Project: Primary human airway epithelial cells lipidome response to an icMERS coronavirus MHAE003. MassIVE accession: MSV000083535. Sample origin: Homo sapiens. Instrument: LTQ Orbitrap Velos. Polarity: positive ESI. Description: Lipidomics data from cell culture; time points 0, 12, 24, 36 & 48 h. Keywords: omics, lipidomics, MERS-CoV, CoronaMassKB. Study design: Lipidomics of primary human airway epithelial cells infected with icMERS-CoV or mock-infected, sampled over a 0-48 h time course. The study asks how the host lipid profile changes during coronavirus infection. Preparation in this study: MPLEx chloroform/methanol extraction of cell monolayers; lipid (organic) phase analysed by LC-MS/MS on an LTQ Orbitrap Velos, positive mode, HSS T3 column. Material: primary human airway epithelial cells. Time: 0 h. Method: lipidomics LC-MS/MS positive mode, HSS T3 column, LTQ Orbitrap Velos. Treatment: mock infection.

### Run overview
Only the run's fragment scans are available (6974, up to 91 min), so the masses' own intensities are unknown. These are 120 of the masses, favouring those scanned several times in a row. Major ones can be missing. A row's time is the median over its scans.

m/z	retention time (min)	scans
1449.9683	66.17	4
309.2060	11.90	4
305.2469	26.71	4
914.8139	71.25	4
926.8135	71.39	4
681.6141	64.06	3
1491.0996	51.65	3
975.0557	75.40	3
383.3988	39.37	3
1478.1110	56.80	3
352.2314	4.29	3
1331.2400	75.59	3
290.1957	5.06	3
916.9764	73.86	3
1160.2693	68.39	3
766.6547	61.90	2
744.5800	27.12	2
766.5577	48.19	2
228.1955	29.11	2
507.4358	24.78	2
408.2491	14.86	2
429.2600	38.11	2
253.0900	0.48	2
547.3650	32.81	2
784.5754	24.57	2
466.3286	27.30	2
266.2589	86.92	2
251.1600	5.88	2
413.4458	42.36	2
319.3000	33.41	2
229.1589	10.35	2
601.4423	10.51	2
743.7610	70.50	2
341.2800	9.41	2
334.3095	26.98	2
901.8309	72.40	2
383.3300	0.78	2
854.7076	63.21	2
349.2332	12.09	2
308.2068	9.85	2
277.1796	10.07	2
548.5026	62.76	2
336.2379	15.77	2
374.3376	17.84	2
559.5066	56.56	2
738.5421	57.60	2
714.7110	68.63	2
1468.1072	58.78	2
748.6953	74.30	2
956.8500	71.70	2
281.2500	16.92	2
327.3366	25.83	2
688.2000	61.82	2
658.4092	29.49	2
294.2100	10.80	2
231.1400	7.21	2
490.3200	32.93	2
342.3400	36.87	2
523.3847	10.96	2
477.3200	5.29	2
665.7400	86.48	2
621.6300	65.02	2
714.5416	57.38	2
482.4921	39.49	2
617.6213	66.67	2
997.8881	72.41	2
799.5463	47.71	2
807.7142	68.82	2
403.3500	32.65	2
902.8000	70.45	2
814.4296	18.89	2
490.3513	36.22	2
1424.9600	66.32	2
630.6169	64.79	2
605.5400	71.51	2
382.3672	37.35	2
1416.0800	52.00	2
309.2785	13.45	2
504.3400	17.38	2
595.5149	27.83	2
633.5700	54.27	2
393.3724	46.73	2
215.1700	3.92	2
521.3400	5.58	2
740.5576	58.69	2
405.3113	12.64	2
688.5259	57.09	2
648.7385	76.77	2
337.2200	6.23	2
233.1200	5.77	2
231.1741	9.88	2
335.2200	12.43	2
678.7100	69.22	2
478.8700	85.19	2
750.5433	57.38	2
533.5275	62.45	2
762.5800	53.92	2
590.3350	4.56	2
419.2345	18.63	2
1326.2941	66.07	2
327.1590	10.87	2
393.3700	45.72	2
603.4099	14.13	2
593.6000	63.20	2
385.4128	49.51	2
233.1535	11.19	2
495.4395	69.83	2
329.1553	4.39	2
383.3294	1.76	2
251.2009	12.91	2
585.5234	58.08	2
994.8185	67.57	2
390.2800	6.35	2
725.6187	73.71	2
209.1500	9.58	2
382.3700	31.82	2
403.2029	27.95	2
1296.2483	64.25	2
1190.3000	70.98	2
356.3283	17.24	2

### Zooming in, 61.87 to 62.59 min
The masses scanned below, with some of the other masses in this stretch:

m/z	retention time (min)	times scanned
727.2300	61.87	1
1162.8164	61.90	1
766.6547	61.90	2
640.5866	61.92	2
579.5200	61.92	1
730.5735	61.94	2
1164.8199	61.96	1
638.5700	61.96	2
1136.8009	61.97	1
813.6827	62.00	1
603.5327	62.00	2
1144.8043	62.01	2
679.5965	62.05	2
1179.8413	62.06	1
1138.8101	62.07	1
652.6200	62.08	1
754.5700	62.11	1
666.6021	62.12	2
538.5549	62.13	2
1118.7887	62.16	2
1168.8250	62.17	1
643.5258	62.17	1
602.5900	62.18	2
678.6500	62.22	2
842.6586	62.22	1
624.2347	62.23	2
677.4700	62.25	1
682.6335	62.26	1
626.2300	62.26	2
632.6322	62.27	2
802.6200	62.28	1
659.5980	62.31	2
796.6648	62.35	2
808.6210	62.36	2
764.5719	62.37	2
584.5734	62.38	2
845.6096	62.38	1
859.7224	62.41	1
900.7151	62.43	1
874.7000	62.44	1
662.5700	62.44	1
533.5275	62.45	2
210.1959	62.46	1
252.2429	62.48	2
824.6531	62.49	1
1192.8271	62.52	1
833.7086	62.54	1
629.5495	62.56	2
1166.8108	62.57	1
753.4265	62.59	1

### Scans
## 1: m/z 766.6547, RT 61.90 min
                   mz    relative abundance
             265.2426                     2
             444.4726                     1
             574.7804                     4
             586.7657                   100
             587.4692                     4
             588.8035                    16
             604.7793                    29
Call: Ion formula C46H88NO7+; adduct and structure open. This scan alone may not settle the call. Some main peaks are unassigned, so the spectrum may be mixed.

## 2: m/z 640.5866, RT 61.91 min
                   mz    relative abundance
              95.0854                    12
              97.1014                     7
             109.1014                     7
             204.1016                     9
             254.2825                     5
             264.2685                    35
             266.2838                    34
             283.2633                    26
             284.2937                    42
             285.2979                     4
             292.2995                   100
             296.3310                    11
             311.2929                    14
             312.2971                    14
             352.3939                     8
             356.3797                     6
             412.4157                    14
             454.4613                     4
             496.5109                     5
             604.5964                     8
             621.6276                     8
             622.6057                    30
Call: A weak lead: Cer 39:1;O4, C39H77NO5, [M+H]+. (p = 0.66).
Peaks:
m/z 95.0854 C7H11+
m/z 97.1014 C7H13+
m/z 109.1014 C8H13+
m/z 264.2685 C18H34N+
m/z 266.2838 C18H36N+
m/z 283.2633 C18H35O2+
m/z 284.2937 C18H38NO+
m/z 292.2995 C20H38N+
m/z 296.3310 C20H42N+
m/z 311.2929 C20H39O2+
m/z 352.3939 C24H50N+
m/z 412.4157 C26H54NO2+
m/z 454.4613 C29H60NO2+
m/z 496.5109 C32H66NO2+

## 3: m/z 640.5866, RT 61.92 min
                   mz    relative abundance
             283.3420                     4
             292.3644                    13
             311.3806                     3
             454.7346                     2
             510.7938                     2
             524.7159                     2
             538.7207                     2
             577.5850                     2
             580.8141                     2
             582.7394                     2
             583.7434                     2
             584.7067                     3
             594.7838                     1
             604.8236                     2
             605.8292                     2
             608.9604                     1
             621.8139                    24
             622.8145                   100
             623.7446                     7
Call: Ion formula probably C39H78NO5+. Some main peaks are unassigned, so the spectrum may be mixed.

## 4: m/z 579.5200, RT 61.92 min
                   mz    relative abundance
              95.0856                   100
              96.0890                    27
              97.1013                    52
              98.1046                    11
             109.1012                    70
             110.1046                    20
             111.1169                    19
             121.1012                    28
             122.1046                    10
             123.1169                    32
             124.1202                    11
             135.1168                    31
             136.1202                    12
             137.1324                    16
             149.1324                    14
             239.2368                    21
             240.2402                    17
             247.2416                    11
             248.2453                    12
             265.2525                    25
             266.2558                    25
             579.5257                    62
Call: Small ions: 149.1324 C11H17+, 137.1324 C10H17+, 135.1168 C10H15+, 123.1169 C9H15+, 121.1012 C9H13+, 111.1169 C8H15+, 109.1012 C8H13+, 97.1013 C7H13+, 95.0856 C7H11+.

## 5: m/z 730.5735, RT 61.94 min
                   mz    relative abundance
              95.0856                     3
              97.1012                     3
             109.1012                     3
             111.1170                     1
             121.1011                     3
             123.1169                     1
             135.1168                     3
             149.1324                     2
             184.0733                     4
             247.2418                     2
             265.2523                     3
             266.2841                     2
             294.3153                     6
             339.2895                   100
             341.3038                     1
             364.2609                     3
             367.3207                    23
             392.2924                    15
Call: Ion formula C41H81NO7P+; adduct and structure open. (p = 0.99). Likely class: Glycerophospholipids.
Peaks:
m/z 294.3153 C20H40N+
m/z 339.2895 C21H39O3+
m/z 367.3207 C23H43O3+

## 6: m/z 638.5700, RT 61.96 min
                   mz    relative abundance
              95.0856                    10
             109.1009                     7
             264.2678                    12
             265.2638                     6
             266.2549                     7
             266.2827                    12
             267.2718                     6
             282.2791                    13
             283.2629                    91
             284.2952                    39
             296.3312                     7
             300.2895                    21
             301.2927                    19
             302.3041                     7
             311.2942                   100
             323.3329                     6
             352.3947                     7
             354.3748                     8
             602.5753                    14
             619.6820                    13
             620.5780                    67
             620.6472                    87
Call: Ion formula probably C39H76NO5+. (p = 0.81).
Peaks:
m/z 95.0856 C7H11+
m/z 109.1009 C8H13+
m/z 264.2678 C18H34N+
m/z 266.2827 C18H36N+
m/z 282.2791 C18H36NO+
m/z 283.2629 C18H35O2+
m/z 284.2952 C18H38NO+
m/z 296.3312 C20H42N+
m/z 300.2895 C18H38NO2+
m/z 302.3041 C18H40NO2+
m/z 311.2942 C20H39O2+
m/z 323.3329 C22H43O+
m/z 352.3947 C24H50N+
m/z 354.3748 C23H48NO+

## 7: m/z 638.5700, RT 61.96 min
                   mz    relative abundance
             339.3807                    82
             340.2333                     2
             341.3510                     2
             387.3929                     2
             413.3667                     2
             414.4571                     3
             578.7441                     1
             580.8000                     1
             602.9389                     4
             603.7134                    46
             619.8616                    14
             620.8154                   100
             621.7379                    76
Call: Ion formula probably C39H76NO5+. This scan alone may not settle the call. Some main peaks are unassigned, so the spectrum may be mixed.

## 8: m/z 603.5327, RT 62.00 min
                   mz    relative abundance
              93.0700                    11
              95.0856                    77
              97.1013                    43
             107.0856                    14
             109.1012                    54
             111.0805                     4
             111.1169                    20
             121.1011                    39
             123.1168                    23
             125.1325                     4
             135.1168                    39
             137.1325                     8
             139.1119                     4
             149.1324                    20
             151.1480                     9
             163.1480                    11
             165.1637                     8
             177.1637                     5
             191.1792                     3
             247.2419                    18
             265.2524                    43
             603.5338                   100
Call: Likely formula C39H72O5 ([M+H-H2O]+, ion C39H71O4+). (p = 0.96). Likely class: Glycerolipids.
Peaks:
m/z 93.0700 C7H9+
m/z 95.0856 C7H11+
m/z 97.1013 C7H13+
m/z 107.0856 C8H11+
m/z 109.1012 C8H13+
m/z 111.0805 C7H11O+
m/z 111.1169 C8H15+
m/z 121.1011 C9H13+
m/z 123.1168 C9H15+
m/z 125.1325 C9H17+
m/z 135.1168 C10H15+
m/z 137.1325 C10H17+
m/z 139.1119 C9H15O+
m/z 149.1324 C11H17+
m/z 151.1480 C11H19+
m/z 163.1480 C12H19+
m/z 165.1637 C12H21+
m/z 177.1637 C13H21+
m/z 191.1792 C14H23+
m/z 247.2419 C18H31+
m/z 265.2524 C18H33O+
m/z 603.5338 C39H71O4+ (precursor)

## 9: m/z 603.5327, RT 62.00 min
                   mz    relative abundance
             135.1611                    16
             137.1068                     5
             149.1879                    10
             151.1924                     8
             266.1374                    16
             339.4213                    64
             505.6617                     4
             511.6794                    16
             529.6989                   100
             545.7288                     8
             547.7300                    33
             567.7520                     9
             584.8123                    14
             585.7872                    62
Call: Ion formula C39H71O4+; adduct and structure open. This scan alone may not settle the call.

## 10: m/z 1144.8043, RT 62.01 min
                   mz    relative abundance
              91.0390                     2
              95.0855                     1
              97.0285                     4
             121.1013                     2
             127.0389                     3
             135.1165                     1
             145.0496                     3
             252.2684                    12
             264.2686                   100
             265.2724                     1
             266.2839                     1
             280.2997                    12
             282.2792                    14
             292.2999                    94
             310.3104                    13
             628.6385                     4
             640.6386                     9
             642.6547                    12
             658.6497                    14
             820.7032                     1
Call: Ion formula probably C62H114NO17+. (p = 0.76).
Peaks:
m/z 252.2684 C17H34N+
m/z 264.2686 C18H34N+
m/z 280.2997 C19H38N+
m/z 282.2792 C18H36NO+
m/z 292.2999 C20H38N+
m/z 310.3104 C20H40NO+
m/z 640.6386 C44H82NO+
m/z 642.6547 C44H84NO+
m/z 658.6497 C44H84NO2+

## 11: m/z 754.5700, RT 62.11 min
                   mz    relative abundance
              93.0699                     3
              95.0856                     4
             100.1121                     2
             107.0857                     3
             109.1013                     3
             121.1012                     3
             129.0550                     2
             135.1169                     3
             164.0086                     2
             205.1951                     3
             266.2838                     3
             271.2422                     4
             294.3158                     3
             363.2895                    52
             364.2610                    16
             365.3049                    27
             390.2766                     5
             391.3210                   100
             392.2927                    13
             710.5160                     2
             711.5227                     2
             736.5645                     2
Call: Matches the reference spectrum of PE O-38:4: C43H80NO7P, ion [M+H]+. Belongs to ether phosphatidylethanolamine.
Peaks:
m/z 93.0699 C7H9+
m/z 95.0856 C7H11+
m/z 107.0857 C8H11+
m/z 109.1013 C8H13+
m/z 121.1012 C9H13+
m/z 129.0550 C6H9O3+
m/z 135.1169 C10H15+
m/z 205.1951 C15H25+
m/z 266.2838 C18H36N+
m/z 271.2422 C20H31+
m/z 294.3158 C20H40N+
m/z 363.2895 C23H39O3+
m/z 364.2610 C18H39NO4P+
m/z 365.3049 C23H41O3+
m/z 391.3210 C25H43O3+

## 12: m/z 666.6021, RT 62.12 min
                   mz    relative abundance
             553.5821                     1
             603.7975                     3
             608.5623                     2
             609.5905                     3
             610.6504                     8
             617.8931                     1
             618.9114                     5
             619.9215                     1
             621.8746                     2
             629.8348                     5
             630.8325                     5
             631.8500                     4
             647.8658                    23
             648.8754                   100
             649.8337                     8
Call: Ion formula probably C41H80NO5+. This scan alone may not settle the call.

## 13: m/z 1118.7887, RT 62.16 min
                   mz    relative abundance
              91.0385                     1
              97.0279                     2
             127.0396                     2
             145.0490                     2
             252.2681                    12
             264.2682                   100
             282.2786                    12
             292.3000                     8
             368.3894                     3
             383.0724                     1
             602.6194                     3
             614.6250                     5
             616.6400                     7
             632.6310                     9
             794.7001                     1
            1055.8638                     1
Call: [M+H-H2O]+ of C60H113NO18; a weak lead is CCCCCCCCCCCCCC=CC(O)C(COC1OC(CO)C(OC2OC(CO)C(OC3OC(CO)C(O)C(O)C3O)C(O)C2O)C(O)C1O)NC(=O)CCCCCCCCCCCCCCCCCCCCCCC or something close to it. (p = 0.53). Likely class: Sphingolipids.
Candidates for C60H113NO18 [M+H-H2O]+, with the chance of each:
CCCCCCCCCCCCCC=CC(O)C(COC1OC(CO)C(OC2OC(CO)C(OC3OC(CO)C(O)C(O)C3O)C(O)C2O)C(O)C1O)NC(=O)CCCCCCCCCCCCCCCCCCCCCCC, p=25%
CCCCCCCCCCCCCC=CC(O)C(COC1OC(CO)C(O)C(OC2OC(CO)C(O)C(O)C2O)C1OC1OC(CO)C(O)C(O)C1O)NC(=O)CCCCCCCCCCCCCCCCCCCCCCC, p=7%
CCCCCCCCCCCCCC=CC(O)C(COC1OC(COC2OC(CO)C(OC3OC(CO)C(O)C(O)C3O)C(O)C2O)C(O)C(O)C1O)NC(=O)CCCCCCCCCCCCCCCCCCCCCCC, p=6%
iGb3Cer d18:1/24:0, CCCCCCCCCCCCCC=CC(O)C(COC1OC(CO)C(OC2OC(CO)C(O)C(OC3OC(CO)C(O)C(O)C3O)C2O)C(O)C1O)NC(=O)CCCCCCCCCCCCCCCCCCCCCCC, p=6%
not listed, p=56%
Peaks:
m/z 252.2681 C17H34N+
m/z 264.2682 C18H34N+
m/z 282.2786 C18H36NO+
m/z 292.3000 C20H38N+
m/z 616.6400 C42H82NO+
m/z 632.6310 C42H82NO2+

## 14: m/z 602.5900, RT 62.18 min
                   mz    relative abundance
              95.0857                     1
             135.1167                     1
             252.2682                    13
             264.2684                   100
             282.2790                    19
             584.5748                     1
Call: A weak lead: Cer 40:2;O2, C40H77NO3, [M+H-H2O]+. (p = 0.68).
Peaks:
m/z 252.2682 C17H34N+
m/z 264.2684 C18H34N+
m/z 282.2790 C18H36NO+

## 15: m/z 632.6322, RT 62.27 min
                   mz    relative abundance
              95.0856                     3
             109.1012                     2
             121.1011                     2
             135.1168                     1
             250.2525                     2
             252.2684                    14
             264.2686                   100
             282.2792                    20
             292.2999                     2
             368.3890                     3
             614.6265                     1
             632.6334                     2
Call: [M+H-H2O]+ of Cer 18:1;O2/24:0, C42H83NO3 (rule-based lipid annotation). Double-bond positions are not determined.
Peaks:
m/z 252.2684 C17H34N+
m/z 264.2686 C18H34N+
m/z 282.2792 C18H36NO+
m/z 632.6334 C42H82NO2+ (precursor)

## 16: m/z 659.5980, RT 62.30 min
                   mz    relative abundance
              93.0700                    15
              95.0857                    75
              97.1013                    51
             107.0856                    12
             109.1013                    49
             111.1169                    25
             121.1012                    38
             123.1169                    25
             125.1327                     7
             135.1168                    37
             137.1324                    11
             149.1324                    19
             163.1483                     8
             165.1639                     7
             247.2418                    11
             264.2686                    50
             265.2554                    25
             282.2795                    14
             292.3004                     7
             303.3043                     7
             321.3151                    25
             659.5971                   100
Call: Ion formula probably C43H79O4+.
Peaks:
m/z 93.0700 C7H9+
m/z 95.0857 C7H11+
m/z 97.1013 C7H13+
m/z 107.0856 C8H11+
m/z 109.1013 C8H13+
m/z 111.1169 C8H15+
m/z 121.1012 C9H13+
m/z 123.1169 C9H15+
m/z 125.1327 C9H17+
m/z 135.1168 C10H15+
m/z 137.1324 C10H17+
m/z 149.1324 C11H17+
m/z 163.1483 C12H19+
m/z 165.1639 C12H21+
m/z 247.2418 C18H31+
m/z 303.3043 C22H39+
m/z 321.3151 C22H41O+
m/z 659.5971 C43H79O4+ (precursor)

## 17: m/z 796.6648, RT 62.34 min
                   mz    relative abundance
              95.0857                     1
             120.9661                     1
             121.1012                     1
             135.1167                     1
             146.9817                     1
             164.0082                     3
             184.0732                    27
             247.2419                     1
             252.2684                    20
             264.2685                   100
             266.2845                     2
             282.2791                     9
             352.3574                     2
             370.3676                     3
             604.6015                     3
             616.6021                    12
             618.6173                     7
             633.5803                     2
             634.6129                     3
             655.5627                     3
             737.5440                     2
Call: The fragments point to hexosylceramide: HexCer 18:1;O2/23:1, C47H89NO8, [M+H]+. Double-bond positions are not determined.
Peaks:
m/z 252.2684 C17H34N+
m/z 264.2685 C18H34N+
m/z 282.2791 C18H36NO+
m/z 616.6021 C41H78NO2+
m/z 618.6173 C41H80NO2+

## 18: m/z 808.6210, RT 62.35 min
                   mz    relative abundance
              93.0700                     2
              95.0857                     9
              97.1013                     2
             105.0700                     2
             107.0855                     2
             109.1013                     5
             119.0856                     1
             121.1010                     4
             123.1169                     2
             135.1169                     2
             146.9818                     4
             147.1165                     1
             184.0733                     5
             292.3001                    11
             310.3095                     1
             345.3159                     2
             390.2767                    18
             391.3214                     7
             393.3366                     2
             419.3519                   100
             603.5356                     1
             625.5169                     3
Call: Ion formula probably C47H87NO7P+. (p = 0.83). Likely class: Glycerophospholipids.
Peaks:
m/z 95.0857 C7H11+
m/z 109.1013 C8H13+
m/z 184.0733 C5H15NO4P+
m/z 292.3001 C20H38N+
m/z 391.3214 C25H43O3+
m/z 419.3519 C27H47O3+

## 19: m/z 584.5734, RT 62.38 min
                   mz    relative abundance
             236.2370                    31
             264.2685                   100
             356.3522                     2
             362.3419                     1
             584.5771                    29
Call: Ion formula probably C40H74NO+. (p = 0.60).
Peaks:
m/z 236.2370 C16H30N+
m/z 264.2685 C18H34N+
m/z 584.5771 C40H74NO+ (precursor)

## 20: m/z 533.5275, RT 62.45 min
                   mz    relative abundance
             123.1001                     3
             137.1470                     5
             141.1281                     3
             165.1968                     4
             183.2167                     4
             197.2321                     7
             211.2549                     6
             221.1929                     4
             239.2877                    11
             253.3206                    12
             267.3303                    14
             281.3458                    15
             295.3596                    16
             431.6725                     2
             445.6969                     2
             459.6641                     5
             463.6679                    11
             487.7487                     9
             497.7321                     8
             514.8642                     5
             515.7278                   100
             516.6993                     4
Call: Ion formula C36H69O2+; adduct and structure open. This scan alone may not settle the call. Some main peaks are unassigned, so the spectrum may be mixed.

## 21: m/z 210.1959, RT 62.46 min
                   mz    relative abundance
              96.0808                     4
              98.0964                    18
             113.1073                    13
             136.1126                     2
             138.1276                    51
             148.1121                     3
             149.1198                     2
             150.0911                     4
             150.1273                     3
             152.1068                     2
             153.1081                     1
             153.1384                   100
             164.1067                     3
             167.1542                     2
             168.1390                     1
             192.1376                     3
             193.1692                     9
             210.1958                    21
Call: Likely formula C12H23N3 ([M+H]+, ion C12H24N3+). (p = 0.85).
Peaks:
m/z 96.0808 C6H10N+
m/z 98.0964 C6H12N+
m/z 113.1073 C6H13N2+ (loss of C6H11N)
m/z 138.1276 C9H16N+ (loss of C3H8N2)
m/z 153.1384 C9H17N2+ (loss of C3H7N)
m/z 193.1692 C12H21N2+ (loss of NH3)
m/z 210.1958 C12H24N3+ (precursor)

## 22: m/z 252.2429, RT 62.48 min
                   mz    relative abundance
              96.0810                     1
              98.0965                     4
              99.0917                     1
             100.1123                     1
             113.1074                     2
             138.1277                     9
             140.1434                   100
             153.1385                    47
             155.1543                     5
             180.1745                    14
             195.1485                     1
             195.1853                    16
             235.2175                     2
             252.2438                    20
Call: Likely formula C15H29N3 ([M+H]+, ion C15H30N3+). (p = 0.98).
Peaks:
m/z 98.0965 C6H12N+
m/z 138.1277 C9H16N+
m/z 140.1434 C9H18N+
m/z 153.1385 C9H17N2+ (loss of C6H13N)
m/z 155.1543 C9H19N2+ (loss of C6H11N)
m/z 180.1745 C12H22N+ (loss of C3H8N2)
m/z 195.1853 C12H23N2+ (loss of C3H7N)
m/z 252.2438 C15H30N3+ (precursor)

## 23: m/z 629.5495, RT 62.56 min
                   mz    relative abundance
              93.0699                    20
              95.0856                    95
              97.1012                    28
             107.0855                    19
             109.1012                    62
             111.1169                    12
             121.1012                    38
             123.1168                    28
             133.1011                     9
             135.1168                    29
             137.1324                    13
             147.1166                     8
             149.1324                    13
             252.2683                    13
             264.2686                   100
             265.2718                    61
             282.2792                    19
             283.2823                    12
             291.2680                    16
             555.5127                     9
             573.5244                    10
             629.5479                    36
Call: Likely inorganic or metal-containing ion. This scan alone may not settle the call. (p = 0.77)

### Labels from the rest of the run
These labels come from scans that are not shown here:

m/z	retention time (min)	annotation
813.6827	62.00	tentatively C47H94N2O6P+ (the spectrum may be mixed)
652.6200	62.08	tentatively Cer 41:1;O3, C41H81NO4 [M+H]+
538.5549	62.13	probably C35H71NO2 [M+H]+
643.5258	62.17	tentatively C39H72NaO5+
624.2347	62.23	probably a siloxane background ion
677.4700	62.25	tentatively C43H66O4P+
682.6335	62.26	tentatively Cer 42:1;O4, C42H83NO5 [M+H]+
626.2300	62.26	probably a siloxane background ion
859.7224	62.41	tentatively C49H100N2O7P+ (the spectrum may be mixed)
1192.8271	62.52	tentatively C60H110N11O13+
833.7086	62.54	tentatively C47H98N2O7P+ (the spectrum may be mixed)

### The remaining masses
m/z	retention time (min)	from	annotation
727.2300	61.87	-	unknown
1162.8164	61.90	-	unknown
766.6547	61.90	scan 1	probably C46H88NO7+ (the spectrum may be mixed)
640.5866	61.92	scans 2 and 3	tentatively Cer 39:1;O4, C39H77NO5 [M+H]+
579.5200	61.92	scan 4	unknown
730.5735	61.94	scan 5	C41H81NO7P+
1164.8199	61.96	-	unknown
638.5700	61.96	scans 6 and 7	tentatively C39H76NO5+
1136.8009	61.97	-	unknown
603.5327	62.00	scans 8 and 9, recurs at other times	probably C39H72O5 [M+H-H2O]+ (perhaps background, or a peak's tail)
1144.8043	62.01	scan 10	tentatively C62H114NO17+
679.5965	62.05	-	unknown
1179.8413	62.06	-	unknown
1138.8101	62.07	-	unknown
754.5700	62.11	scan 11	putatively PE O-38:4, C43H80NO7P [M+H]+
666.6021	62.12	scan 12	tentatively C41H80NO5+
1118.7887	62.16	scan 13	tentatively CCCCCCCCCCCCCC=CC(O)C(COC1OC(CO)C(OC2OC(CO)C(OC3OC(CO)C(O)C(O)C3O)C(O)C2O)C(O)C1O)NC(=O)CCCCCCCCCCCCCCCCCCCCCCC or an isomer, C60H113NO18 [M+H-H2O]+
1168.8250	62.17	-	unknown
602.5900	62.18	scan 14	tentatively Cer 40:2;O2, C40H77NO3 [M+H-H2O]+
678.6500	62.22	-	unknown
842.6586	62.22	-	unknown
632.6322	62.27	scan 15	Cer 18:1;O2/24:0, C42H83NO3 [M+H-H2O]+
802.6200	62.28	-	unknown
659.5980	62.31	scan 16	tentatively C43H79O4+
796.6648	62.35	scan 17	HexCer 18:1;O2/23:1, C47H89NO8 [M+H]+
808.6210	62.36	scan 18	tentatively C47H87NO7P+
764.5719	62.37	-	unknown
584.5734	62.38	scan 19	tentatively C40H74NO+
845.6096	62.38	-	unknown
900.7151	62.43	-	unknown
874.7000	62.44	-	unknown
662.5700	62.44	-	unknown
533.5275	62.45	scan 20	probably C36H69O2+ (the spectrum may be mixed)
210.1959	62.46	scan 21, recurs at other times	probably C12H23N3 [M+H]+ (perhaps background, or a peak's tail)
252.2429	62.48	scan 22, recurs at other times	probably C15H29N3 [M+H]+ (perhaps background, or a peak's tail)
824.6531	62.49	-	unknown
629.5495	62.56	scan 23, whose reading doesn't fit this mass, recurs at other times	unknown (perhaps background, or a peak's tail)
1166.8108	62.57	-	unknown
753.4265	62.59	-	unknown